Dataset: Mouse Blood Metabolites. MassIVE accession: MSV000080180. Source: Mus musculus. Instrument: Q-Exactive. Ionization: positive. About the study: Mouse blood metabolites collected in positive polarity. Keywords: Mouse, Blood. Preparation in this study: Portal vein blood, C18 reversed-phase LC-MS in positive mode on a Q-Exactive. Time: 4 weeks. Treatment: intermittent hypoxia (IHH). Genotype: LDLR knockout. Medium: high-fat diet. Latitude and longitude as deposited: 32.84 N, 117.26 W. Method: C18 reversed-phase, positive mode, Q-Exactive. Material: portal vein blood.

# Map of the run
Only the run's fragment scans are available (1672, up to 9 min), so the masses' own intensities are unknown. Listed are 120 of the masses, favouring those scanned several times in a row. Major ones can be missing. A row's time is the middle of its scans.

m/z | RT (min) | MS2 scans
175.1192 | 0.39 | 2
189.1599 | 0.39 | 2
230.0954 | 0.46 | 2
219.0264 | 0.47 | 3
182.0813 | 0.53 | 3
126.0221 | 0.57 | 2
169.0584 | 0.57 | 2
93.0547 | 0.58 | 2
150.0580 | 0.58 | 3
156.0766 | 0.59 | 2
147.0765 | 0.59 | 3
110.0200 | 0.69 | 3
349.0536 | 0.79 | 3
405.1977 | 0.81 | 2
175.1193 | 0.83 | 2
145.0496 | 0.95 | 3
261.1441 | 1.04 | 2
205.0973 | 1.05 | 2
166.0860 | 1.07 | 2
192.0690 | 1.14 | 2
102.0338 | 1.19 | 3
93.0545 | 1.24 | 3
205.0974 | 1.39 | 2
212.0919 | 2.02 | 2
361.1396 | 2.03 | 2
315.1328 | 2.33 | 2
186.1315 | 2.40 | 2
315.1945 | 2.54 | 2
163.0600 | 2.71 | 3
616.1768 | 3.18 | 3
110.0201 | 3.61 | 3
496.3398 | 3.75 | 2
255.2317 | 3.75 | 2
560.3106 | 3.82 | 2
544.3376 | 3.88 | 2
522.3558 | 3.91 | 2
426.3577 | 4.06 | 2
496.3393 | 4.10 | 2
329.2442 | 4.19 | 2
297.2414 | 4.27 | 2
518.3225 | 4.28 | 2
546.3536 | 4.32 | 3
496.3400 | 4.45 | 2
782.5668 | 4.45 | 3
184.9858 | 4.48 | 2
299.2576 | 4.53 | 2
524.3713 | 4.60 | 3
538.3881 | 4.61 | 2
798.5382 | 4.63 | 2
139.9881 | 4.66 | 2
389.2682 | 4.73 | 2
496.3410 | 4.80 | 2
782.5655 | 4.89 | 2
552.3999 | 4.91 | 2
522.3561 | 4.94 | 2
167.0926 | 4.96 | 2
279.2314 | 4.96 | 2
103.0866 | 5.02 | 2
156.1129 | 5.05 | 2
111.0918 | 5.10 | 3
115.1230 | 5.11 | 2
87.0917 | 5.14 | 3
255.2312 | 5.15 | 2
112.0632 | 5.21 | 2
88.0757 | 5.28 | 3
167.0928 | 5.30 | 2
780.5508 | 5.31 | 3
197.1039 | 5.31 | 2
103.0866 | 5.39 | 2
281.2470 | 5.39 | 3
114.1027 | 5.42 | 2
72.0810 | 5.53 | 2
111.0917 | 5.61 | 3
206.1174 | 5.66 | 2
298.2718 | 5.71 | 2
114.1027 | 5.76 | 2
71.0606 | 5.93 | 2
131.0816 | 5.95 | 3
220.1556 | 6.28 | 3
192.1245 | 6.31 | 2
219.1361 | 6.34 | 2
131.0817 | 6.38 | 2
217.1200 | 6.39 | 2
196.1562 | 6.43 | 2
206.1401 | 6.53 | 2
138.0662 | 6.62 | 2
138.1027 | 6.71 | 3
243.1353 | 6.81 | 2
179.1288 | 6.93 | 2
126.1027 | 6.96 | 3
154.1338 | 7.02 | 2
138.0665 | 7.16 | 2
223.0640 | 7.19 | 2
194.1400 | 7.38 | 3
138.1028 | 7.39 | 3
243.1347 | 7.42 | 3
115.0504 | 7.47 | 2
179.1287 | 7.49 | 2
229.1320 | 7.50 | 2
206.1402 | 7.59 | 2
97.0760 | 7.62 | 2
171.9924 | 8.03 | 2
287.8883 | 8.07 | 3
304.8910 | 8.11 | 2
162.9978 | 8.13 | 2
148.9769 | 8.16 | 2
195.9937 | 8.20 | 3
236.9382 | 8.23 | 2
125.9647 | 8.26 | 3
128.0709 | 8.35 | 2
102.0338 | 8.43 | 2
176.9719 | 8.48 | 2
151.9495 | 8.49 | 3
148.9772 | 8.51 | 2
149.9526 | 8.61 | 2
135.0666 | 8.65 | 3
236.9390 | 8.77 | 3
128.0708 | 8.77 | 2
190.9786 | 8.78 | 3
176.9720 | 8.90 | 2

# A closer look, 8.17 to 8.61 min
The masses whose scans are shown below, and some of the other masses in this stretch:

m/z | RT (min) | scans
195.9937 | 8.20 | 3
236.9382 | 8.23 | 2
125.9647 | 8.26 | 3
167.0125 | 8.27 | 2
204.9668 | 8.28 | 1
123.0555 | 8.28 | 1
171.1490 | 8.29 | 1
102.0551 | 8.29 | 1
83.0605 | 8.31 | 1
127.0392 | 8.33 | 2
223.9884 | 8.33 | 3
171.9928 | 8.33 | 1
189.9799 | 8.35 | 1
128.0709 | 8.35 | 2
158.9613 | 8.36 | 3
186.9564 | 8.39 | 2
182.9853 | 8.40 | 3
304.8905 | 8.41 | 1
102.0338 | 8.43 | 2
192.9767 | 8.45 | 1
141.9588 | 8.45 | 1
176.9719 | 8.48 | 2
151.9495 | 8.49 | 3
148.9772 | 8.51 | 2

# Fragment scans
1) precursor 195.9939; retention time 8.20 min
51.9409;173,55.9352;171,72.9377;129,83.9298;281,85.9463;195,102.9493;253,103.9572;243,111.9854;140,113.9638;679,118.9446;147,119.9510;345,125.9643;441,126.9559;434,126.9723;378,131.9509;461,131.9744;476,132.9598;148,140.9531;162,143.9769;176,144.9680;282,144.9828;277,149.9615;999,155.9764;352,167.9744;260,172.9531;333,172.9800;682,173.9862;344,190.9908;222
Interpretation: Reads as inorganic or metal-containing ion.

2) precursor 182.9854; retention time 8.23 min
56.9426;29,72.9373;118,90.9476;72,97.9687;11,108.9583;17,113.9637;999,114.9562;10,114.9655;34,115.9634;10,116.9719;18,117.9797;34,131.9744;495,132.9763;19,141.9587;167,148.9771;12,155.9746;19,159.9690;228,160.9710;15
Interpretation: Reads as inorganic or metal-containing ion.

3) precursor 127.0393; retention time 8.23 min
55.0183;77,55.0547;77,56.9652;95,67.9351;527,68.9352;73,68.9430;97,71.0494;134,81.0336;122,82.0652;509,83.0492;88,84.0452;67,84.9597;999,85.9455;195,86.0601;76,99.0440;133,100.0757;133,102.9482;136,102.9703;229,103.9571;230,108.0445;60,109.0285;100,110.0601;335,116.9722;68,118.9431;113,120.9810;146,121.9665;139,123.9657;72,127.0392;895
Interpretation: Ion formula probably C6H7O3+. A better scan would help confirm this. Much of the strong signal is not assigned to this ion.

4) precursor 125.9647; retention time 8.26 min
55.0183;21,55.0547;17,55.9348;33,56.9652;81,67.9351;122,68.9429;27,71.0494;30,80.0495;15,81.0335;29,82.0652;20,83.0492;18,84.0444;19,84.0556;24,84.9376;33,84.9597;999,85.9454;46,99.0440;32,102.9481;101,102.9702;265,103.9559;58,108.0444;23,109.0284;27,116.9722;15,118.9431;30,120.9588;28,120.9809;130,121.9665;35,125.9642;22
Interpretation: Reads as inorganic or metal-containing ion.

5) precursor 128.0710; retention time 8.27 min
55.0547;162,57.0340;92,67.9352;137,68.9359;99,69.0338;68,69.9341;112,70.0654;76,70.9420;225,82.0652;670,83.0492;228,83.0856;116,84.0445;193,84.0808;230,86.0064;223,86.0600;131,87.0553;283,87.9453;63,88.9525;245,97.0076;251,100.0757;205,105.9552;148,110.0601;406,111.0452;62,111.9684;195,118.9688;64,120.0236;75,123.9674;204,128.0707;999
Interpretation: Ion C6H10NO2+, likely [M+H]+ of C6H9NO2; structure open.
Peaks: 128.0707 precursor; 111.0452 C6H7O2+ (loss of NH3); 110.0601 C6H8NO+ (loss of H2O); 100.0757 C5H10NO+ (loss of CO); 86.0600 C4H8NO+ (loss of C2H2O); 84.0808 C5H10N+ (loss of CO2); 84.0445 C4H6NO+ (loss of C2H4O); 83.0492 C5H7O+ (loss of CH3NO); 82.0652 C5H8N+ (loss of CH2O2); 70.0654 C4H8N+ (loss of C2H2O2); 69.0338 C4H5O+ (loss of C2H5NO); 57.0340 C3H5O+ (loss of C3H5NO); 55.0547 C4H7+ (loss of C2H3NO2)
Possible structures for C6H9NO2 [M+H]+ (probability): O=C(O)C1=NCCCC1, p=7%; 6-oxa-3-azabicyclo[3.2.1]octan-2-one, O=C1NCC2CC1CO2, p=5%; other, p=88%

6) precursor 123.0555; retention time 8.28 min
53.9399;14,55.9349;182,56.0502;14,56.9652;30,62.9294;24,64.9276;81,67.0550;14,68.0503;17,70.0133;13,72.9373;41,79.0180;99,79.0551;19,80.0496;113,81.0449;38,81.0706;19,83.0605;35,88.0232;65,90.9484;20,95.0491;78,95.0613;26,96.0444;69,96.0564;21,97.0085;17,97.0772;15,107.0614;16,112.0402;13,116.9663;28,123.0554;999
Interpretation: Ion C6H7N2O+, likely [M+H]+ of C6H6N2O; structure open.

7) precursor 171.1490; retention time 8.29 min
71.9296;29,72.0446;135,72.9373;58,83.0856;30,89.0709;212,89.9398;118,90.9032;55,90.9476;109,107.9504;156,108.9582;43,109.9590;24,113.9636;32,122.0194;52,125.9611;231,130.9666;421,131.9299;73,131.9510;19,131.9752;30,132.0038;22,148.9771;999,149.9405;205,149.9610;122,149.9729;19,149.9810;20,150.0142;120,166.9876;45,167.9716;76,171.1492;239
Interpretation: Ion formula probably C9H19N2O+. This spectrum alone may not be enough to confirm it. Much of the strong signal is not assigned to this ion.

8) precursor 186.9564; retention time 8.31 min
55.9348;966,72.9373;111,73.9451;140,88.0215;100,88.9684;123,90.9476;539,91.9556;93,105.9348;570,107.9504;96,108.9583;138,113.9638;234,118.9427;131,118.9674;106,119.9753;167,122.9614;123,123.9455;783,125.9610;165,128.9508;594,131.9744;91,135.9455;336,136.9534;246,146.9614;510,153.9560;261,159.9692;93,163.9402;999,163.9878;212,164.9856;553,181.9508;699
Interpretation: Reads as inorganic or metal-containing ion.

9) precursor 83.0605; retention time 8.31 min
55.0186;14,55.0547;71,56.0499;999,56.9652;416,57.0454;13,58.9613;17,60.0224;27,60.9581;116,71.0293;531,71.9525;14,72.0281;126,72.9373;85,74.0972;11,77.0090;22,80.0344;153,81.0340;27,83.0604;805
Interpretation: Ion formula C4H7N2+; adduct and structure open. A better scan would help confirm this.

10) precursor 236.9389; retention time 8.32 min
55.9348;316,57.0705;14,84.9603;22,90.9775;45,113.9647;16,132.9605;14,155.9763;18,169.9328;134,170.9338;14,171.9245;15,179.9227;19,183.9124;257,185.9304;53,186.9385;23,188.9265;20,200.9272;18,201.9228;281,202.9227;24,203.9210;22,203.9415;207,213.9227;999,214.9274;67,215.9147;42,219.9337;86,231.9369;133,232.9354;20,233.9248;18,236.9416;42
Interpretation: Reads as inorganic or metal-containing ion.

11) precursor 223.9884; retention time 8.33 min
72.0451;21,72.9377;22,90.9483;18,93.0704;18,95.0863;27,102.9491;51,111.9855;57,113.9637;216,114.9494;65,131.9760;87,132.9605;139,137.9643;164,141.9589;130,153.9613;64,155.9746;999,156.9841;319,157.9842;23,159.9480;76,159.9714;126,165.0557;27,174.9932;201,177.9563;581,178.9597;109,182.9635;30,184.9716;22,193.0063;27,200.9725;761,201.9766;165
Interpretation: Reads as inorganic or metal-containing ion.

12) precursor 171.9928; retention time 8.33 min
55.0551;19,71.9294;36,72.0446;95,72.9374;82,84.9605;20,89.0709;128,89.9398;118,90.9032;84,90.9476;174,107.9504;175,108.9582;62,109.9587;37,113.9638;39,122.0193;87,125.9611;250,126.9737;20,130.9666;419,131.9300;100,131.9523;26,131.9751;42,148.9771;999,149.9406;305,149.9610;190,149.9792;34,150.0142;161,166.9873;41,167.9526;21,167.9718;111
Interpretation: Reads as inorganic or metal-containing ion.

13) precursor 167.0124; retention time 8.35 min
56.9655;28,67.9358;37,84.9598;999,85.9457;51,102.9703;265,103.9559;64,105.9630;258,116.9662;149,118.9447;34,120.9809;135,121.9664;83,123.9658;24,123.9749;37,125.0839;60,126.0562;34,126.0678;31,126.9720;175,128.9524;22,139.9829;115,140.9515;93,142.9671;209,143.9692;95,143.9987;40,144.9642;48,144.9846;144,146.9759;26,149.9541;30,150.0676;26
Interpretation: Reads as inorganic or metal-containing ion.

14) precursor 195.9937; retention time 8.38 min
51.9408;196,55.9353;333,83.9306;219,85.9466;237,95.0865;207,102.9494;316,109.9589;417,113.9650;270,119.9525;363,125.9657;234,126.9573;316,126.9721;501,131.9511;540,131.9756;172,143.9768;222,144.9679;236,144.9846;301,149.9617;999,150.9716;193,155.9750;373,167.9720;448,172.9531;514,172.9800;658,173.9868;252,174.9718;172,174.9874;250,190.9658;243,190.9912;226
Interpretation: Reads as inorganic or metal-containing ion.

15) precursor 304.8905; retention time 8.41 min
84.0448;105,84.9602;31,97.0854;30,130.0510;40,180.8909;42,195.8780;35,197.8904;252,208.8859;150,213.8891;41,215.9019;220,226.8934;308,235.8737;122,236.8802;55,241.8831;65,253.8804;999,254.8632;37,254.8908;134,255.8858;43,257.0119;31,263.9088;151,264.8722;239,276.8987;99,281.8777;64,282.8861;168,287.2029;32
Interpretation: Reads as inorganic or metal-containing ion.

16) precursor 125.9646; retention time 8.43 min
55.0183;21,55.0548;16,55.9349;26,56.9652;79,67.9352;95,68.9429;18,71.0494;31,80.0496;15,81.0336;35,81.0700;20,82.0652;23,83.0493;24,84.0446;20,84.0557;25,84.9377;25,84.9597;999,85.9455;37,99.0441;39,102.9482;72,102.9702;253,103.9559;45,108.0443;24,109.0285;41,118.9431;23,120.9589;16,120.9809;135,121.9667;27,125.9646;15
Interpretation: Reads as inorganic or metal-containing ion.

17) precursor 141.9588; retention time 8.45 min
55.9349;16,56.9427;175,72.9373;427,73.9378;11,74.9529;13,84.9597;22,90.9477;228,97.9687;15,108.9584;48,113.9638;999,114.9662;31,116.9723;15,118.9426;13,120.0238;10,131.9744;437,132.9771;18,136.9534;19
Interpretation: Reads as inorganic or metal-containing ion.

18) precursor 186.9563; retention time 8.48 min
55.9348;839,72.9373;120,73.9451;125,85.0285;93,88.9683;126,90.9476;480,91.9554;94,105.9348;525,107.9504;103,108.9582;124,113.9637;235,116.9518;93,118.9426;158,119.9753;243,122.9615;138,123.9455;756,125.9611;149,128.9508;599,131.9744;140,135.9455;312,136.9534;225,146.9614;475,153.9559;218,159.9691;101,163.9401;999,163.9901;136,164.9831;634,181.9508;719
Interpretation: Reads as inorganic or metal-containing ion.

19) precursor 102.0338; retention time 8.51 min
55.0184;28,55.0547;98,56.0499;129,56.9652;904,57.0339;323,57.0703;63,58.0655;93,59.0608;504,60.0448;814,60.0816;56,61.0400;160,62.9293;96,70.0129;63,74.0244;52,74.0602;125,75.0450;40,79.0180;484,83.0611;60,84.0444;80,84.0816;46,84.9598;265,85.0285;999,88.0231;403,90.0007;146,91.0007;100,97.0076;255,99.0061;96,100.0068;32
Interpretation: Unassigned.

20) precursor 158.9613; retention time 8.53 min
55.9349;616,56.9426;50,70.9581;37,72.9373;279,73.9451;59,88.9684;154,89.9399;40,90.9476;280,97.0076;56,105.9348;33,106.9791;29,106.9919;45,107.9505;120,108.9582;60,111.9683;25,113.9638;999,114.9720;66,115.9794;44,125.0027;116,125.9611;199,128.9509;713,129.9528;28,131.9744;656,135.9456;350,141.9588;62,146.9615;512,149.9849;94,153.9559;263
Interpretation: Reads as salt cluster ion.

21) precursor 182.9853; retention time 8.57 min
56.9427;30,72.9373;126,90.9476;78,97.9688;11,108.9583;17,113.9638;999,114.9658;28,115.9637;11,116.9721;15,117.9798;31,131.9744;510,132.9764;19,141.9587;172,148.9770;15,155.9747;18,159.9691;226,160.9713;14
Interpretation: Reads as inorganic or metal-containing ion.

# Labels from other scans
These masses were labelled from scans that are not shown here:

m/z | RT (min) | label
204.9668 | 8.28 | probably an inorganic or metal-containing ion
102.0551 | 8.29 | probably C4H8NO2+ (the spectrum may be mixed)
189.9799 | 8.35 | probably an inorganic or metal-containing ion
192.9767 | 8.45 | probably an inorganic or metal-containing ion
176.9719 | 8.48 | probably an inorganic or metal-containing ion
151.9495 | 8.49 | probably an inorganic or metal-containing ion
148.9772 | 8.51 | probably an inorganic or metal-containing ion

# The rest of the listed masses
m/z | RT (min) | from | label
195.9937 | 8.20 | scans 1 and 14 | probably an inorganic or metal-containing ion
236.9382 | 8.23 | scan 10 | probably an inorganic or metal-containing ion
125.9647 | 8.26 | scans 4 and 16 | probably an inorganic or metal-containing ion
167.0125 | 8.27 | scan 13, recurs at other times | probably an inorganic or metal-containing ion (perhaps background, or a peak's tail)
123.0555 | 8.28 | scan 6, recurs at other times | probably C6H6N2O [M+H]+ (perhaps background, or a peak's tail)
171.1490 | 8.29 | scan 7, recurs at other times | tentatively C9H19N2O+ (the spectrum may be mixed) (perhaps background, or a peak's tail)
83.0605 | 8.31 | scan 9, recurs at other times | probably C4H7N2+ (perhaps background, or a peak's tail)
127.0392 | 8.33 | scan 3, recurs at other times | tentatively C6H7O3+ (the spectrum may be mixed) (perhaps background, or a peak's tail)
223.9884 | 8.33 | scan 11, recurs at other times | probably an inorganic or metal-containing ion (perhaps background, or a peak's tail)
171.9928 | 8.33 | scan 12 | probably an inorganic or metal-containing ion
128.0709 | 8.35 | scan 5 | probably C6H9NO2 [M+H]+
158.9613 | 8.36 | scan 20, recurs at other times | probably a salt cluster ion (perhaps background, or a peak's tail)
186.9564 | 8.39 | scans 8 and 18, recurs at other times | probably an inorganic or metal-containing ion (perhaps background, or a peak's tail)
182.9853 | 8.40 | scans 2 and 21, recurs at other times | probably an inorganic or metal-containing ion (perhaps background, or a peak's tail)
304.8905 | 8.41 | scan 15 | probably an inorganic or metal-containing ion
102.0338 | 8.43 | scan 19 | unassigned
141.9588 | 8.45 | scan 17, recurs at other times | probably an inorganic or metal-containing ion (perhaps background, or a peak's tail)